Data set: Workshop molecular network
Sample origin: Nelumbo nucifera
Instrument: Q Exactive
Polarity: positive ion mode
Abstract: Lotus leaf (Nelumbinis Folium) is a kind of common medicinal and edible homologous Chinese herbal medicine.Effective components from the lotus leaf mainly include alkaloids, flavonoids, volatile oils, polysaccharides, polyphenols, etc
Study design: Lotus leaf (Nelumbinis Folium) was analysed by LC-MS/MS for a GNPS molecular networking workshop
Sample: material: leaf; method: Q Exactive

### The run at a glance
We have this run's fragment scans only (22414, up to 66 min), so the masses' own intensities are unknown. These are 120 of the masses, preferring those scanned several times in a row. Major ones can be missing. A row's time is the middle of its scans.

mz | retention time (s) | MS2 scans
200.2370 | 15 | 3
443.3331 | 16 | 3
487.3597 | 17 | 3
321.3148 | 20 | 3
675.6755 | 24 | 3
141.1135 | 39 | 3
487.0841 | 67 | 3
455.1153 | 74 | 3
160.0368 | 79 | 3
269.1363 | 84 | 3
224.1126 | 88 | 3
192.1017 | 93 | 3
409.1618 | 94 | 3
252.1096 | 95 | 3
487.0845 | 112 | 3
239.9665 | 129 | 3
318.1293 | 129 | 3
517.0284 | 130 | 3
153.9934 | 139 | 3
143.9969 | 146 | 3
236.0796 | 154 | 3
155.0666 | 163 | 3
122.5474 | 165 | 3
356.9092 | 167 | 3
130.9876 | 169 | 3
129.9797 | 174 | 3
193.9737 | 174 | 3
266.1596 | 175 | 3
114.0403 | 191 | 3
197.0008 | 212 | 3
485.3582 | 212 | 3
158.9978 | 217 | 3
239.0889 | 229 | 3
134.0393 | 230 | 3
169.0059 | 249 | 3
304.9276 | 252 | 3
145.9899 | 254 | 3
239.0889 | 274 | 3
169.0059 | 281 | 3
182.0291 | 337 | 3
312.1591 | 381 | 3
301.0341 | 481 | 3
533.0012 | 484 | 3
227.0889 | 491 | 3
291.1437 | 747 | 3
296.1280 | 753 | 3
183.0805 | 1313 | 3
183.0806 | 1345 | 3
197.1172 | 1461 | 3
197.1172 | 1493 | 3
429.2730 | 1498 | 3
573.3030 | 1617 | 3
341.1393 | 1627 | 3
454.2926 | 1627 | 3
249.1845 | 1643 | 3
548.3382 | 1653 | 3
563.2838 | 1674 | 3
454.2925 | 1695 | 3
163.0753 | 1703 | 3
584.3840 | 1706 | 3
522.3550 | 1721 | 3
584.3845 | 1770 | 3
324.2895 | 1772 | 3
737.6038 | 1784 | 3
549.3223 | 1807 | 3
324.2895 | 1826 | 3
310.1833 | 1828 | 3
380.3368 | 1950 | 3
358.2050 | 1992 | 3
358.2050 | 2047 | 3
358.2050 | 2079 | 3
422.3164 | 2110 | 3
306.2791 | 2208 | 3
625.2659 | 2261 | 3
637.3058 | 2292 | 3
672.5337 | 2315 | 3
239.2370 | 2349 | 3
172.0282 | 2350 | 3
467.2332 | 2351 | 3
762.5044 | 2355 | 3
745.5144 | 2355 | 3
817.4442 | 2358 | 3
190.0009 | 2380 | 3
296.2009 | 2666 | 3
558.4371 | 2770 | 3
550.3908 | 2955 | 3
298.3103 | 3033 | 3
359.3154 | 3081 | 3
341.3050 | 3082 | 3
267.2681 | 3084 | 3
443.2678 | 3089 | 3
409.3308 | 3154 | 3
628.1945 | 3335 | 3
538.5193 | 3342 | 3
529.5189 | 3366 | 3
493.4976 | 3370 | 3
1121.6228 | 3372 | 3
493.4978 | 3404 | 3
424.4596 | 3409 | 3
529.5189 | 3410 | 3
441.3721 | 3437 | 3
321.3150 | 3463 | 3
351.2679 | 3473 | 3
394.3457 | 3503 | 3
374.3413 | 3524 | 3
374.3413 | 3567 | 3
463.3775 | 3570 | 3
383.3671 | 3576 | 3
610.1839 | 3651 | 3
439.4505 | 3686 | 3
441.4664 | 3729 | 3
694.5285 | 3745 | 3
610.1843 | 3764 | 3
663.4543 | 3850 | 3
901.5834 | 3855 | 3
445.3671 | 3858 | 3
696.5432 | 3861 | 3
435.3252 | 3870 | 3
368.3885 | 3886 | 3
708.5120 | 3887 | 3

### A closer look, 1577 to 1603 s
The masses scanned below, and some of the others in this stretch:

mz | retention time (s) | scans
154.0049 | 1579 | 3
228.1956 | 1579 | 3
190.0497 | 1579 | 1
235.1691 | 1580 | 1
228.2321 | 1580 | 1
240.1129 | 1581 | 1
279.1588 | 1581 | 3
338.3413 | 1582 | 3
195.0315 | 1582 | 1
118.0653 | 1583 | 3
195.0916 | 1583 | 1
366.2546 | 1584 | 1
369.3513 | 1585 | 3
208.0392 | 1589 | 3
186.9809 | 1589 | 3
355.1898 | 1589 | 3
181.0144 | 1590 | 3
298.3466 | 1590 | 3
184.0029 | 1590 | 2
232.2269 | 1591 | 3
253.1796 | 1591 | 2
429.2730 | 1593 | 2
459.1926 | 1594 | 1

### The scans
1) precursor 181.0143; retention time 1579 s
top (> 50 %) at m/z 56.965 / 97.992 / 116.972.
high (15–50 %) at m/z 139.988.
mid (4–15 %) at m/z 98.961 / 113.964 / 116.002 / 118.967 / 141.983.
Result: Likely inorganic or metal-containing ion. Confidence 0.80.

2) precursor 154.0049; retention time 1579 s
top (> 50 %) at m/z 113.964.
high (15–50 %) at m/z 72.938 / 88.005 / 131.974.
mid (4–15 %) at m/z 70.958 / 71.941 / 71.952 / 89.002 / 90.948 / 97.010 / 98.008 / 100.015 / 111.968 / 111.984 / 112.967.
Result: Likely inorganic or metal-containing ion. Confidence 0.80.

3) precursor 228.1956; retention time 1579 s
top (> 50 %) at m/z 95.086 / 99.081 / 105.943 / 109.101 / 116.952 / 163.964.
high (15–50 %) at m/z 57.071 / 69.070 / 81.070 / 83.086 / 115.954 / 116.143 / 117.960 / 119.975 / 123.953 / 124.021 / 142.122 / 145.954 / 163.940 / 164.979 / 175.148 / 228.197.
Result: Fragments: 99.081 C6H11O+, 95.086 C7H11+. Tentative composition C13H26NO2+.

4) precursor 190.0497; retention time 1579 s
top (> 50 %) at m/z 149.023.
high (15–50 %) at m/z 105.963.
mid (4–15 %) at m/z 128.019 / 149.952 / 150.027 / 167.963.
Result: Tentative composition C10H8NO3+. Confidence 0.53.

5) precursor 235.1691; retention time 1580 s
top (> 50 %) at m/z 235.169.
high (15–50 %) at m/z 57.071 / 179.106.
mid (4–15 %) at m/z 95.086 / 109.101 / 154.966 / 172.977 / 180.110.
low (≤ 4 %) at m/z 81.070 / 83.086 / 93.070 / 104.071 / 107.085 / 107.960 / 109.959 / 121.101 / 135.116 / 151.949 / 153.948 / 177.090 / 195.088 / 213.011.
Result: Composition C15H23O2+; not identified further. Confidence 1.00.
Possible structures for C15H22O2 [M+H]+ (probability): 0.34 3,5-Ditert-butyl-4-hydroxybenzaldehyde, CC(C)(C)c1cc(C=O)cc(C(C)(C)C)c1O | 0.66 other

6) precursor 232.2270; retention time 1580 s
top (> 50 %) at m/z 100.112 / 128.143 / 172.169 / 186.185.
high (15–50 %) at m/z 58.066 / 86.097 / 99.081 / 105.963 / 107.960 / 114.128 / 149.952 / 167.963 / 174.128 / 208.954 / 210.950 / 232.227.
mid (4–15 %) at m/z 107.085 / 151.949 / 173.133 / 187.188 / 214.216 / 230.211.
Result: Tentative composition C13H30NO2+. Confidence 0.79.

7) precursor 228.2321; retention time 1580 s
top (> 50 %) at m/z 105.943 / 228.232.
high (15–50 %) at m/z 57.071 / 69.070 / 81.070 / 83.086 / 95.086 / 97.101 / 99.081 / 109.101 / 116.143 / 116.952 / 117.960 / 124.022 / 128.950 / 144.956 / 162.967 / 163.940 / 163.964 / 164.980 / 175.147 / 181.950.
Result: Tentative composition C14H30NO+. The call may need more than this one scan.

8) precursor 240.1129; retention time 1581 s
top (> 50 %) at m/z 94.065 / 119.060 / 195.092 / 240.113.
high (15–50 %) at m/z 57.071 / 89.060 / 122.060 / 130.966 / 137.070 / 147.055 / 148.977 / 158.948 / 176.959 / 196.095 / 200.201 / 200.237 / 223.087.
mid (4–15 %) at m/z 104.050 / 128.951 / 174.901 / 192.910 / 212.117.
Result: Fragment formulas: 195.092 C13H11N2+, 119.060 C7H7N2+, 94.065 C6H8N+. Likely formula C14H13N3O ([M+H]+, ion C14H14N3O+). Confidence 0.95.

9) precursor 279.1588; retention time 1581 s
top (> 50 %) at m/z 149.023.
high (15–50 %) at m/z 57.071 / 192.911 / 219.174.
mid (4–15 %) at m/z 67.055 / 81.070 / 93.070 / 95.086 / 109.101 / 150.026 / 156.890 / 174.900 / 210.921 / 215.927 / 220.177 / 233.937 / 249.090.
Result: Likely formula C16H22O4 ([M+H]+, ion C16H23O4+). Confidence 0.98. Likely class: Benzene and substituted derivatives.
Possible structures for C16H22O4 [M+H]+ (probability): 0.18 Dibutyl phthalate, CCCCOC(=O)c1ccccc1C(=O)OCCCC | 0.06 Diisobutyl phthalate, CC(C)COC(=O)c1ccccc1C(=O)OCC(C)C | 0.03 MEHP, CCCCC(CC)COC(=O)c1ccccc1C(=O)O | 0.73 other

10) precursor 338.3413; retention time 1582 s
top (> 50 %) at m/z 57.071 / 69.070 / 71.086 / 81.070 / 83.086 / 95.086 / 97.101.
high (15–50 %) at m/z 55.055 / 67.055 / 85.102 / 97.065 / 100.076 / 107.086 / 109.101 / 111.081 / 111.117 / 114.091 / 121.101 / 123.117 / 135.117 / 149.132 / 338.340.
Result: Fragment formulas: 97.101 C7H13+, 83.086 C6H11+. [M+H]+ of FA 22:1 amide, C22H43NO; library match, given at the level the spectrum supports. Compound class: fatty acid amide.

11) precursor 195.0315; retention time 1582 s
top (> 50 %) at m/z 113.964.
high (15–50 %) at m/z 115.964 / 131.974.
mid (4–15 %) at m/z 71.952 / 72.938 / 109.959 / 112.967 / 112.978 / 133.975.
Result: Likely inorganic or metal-containing ion. Confidence 0.80.

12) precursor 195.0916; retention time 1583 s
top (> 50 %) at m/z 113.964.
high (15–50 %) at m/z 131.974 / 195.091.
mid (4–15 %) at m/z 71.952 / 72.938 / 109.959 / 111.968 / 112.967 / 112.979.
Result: Likely inorganic or metal-containing ion. Confidence 0.80.

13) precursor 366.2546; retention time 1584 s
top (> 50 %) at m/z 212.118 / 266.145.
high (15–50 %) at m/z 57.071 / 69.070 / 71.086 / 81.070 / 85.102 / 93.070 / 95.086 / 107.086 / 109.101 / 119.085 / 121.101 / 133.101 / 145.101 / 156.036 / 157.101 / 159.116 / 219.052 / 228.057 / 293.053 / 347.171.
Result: By mass alone: 145.101 C11H13+, 109.101 C8H13+, 95.086 C7H11+, 93.070 C7H9+, 81.070 C6H9+.

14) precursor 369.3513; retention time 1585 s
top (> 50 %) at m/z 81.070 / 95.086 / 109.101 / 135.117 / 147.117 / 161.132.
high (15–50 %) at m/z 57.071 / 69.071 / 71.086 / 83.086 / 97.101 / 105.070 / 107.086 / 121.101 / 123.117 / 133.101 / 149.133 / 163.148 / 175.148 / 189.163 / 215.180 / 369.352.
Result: Composition C27H45+; not identified further. Confidence 1.00. Likely class: Steroids and steroid derivatives.
Possible structures (probability): 0.18 Cholestan-3-One, CC(C)CCCC(C)C1CCC2C3CCC4CC(=O)CCC4(C)C3CCC12C as [M+H-H2O]+ | 0.07 5-beta-cholestan-3-beta,6-beta-diol, CC(C)CCCC(C)C1CCC2C3CC(O)C4CC(O)CCC4(C)C3CCC12C as [M+H-2H2O]+ | 0.06 5beta-cholestane-3alpha,7alpha-diol, CC(C)CCCC(C)C1CCC2C3C(O)CC4CC(O)CCC4(C)C3CCC12C as [M+H-2H2O]+ | 0.06 5alpha-Hydroxycholesterol, CC(C)CCCC(C)C1CCC2C3CCC4(O)CC(O)CCC4(C)C3CCC12C as [M+H-2H2O]+ | 0.05 CC(C)CCCC(C)C1CCC2C3CCC4CC(O)CC(O)C4(C)C3CCC12C as [M+H-2H2O]+ | 0.58 other

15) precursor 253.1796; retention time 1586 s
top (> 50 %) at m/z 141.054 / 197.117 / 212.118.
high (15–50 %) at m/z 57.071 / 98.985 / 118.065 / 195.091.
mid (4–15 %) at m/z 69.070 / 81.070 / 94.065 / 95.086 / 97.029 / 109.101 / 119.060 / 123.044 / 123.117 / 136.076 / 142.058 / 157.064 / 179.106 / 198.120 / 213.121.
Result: Likely formula C15H24O3 ([M+H]+, ion C15H25O3+). Confidence 0.76.

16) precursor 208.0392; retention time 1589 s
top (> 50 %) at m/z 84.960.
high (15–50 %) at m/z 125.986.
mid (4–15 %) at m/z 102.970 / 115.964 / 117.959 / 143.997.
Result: Likely calcium adduct ion: CaC7H10N3O2+. Confidence 0.80.

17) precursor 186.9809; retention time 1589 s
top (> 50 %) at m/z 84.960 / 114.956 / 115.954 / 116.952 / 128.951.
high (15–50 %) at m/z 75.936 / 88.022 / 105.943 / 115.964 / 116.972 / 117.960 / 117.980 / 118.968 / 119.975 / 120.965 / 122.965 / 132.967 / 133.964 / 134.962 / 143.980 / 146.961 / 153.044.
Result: Likely inorganic or metal-containing ion. Confidence 0.80.

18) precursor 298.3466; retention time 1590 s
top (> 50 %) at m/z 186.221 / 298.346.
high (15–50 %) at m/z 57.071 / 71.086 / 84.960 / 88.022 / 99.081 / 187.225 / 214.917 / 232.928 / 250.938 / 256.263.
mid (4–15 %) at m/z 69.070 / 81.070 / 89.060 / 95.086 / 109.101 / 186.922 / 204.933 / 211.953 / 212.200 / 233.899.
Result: Composition C20H44N+; not identified further. This scan alone may not settle the call.

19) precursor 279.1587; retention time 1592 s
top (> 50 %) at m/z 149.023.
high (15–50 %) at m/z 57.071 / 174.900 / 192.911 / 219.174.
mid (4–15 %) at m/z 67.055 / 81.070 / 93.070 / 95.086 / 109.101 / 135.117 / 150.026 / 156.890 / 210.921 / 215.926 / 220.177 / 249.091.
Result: Likely formula C16H22O4 ([M+H]+, ion C16H23O4+). Confidence 0.98. Likely class: Benzene and substituted derivatives.
Possible structures for C16H22O4 [M+H]+ (probability): 0.18 Dibutyl phthalate, CCCCOC(=O)c1ccccc1C(=O)OCCCC | 0.06 Diisobutyl phthalate, CC(C)COC(=O)c1ccccc1C(=O)OCC(C)C | 0.03 MEHP, CCCCC(CC)COC(=O)c1ccccc1C(=O)O | 0.73 other

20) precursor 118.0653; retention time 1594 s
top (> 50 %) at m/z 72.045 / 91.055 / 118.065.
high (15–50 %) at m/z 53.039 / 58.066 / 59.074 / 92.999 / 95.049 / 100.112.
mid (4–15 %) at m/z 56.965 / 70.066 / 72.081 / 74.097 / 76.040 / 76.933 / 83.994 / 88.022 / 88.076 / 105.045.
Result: Composition C8H8N+; not identified further.

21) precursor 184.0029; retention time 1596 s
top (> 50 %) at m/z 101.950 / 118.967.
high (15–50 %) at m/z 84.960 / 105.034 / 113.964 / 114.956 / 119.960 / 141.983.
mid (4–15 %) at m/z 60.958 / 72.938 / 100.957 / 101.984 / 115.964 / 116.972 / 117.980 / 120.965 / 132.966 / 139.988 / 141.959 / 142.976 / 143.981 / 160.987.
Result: Likely inorganic or metal-containing ion. Confidence 0.80.

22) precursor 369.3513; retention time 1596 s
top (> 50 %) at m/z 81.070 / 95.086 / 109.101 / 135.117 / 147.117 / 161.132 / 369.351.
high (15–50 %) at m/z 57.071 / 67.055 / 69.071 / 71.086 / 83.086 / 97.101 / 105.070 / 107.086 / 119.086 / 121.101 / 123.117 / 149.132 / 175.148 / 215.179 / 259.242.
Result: Assigned ions: 161.132 C12H17+, 147.117 C11H15+, 95.086 C7H11+. Composition C27H45+; not identified further. Confidence 1.00. Likely class: Steroids and steroid derivatives.

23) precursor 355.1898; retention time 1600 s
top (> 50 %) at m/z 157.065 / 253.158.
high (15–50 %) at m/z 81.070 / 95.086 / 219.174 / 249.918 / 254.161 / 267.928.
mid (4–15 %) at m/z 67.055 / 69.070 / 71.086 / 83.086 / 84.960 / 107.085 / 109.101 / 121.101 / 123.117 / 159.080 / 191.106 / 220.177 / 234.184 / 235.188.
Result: Likely formula C22H26O4 ([M+H]+, ion C22H27O4+).

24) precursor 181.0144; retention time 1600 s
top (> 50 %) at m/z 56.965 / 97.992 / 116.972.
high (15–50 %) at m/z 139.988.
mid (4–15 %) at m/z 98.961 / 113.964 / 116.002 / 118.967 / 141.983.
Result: Likely inorganic or metal-containing ion. Confidence 0.80.

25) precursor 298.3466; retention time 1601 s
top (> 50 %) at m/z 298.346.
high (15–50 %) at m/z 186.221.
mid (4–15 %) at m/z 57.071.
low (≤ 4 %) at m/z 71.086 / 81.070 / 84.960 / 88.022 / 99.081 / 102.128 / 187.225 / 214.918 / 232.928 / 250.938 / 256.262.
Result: Assigned product ions: 186.221 C12H28N+, 102.128 C6H16N+, 71.086 C5H11+, 57.071 C4H9+. Composition C20H44N+; not identified further. Confidence 1.00. Likely class: Organonitrogen compounds.

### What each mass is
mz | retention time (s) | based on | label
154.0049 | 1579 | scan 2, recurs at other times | probably an inorganic or metal-containing ion (perhaps background, or a peak's tail)
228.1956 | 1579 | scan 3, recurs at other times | tentatively C13H26NO2+ (perhaps background, or a peak's tail)
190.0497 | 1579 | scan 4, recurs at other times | tentatively C10H8NO3+ (perhaps background, or a peak's tail)
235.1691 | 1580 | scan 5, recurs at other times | C15H23O2+ (perhaps background, or a peak's tail)
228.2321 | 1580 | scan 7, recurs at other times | tentatively C14H30NO+ (perhaps background, or a peak's tail)
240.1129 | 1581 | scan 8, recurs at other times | probably C14H13N3O [M+H]+ (perhaps background, or a peak's tail)
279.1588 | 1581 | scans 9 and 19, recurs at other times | probably C16H22O4 [M+H]+ (perhaps background, or a peak's tail)
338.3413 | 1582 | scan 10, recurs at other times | putatively FA 22:1 amide, C22H43NO [M+H]+, usually a lab contaminant (perhaps background, or a peak's tail)
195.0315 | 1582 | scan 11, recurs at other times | probably an inorganic or metal-containing ion (perhaps background, or a peak's tail)
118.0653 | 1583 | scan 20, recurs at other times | probably C8H8N+ (perhaps background, or a peak's tail)
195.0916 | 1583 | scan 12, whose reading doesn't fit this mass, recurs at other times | not assigned (perhaps background, or a peak's tail)
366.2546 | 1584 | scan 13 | not assigned
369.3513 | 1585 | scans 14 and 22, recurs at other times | C27H45+ (perhaps background, or a peak's tail)
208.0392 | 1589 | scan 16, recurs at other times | probably a calcium adduct ion (perhaps background, or a peak's tail)
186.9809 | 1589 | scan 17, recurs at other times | probably an inorganic or metal-containing ion (perhaps background, or a peak's tail)
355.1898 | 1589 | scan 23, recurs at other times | probably C22H26O4 [M+H]+ (perhaps background, or a peak's tail)
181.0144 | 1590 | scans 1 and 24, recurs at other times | probably an inorganic or metal-containing ion (perhaps background, or a peak's tail)
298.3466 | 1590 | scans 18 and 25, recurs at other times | probably C20H44N+ (perhaps background, or a peak's tail)
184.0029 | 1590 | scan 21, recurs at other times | probably an inorganic or metal-containing ion (perhaps background, or a peak's tail)
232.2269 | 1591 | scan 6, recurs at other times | tentatively C13H30NO2+ (perhaps background, or a peak's tail)
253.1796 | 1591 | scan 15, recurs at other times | probably C15H24O3 [M+H]+ (perhaps background, or a peak's tail)
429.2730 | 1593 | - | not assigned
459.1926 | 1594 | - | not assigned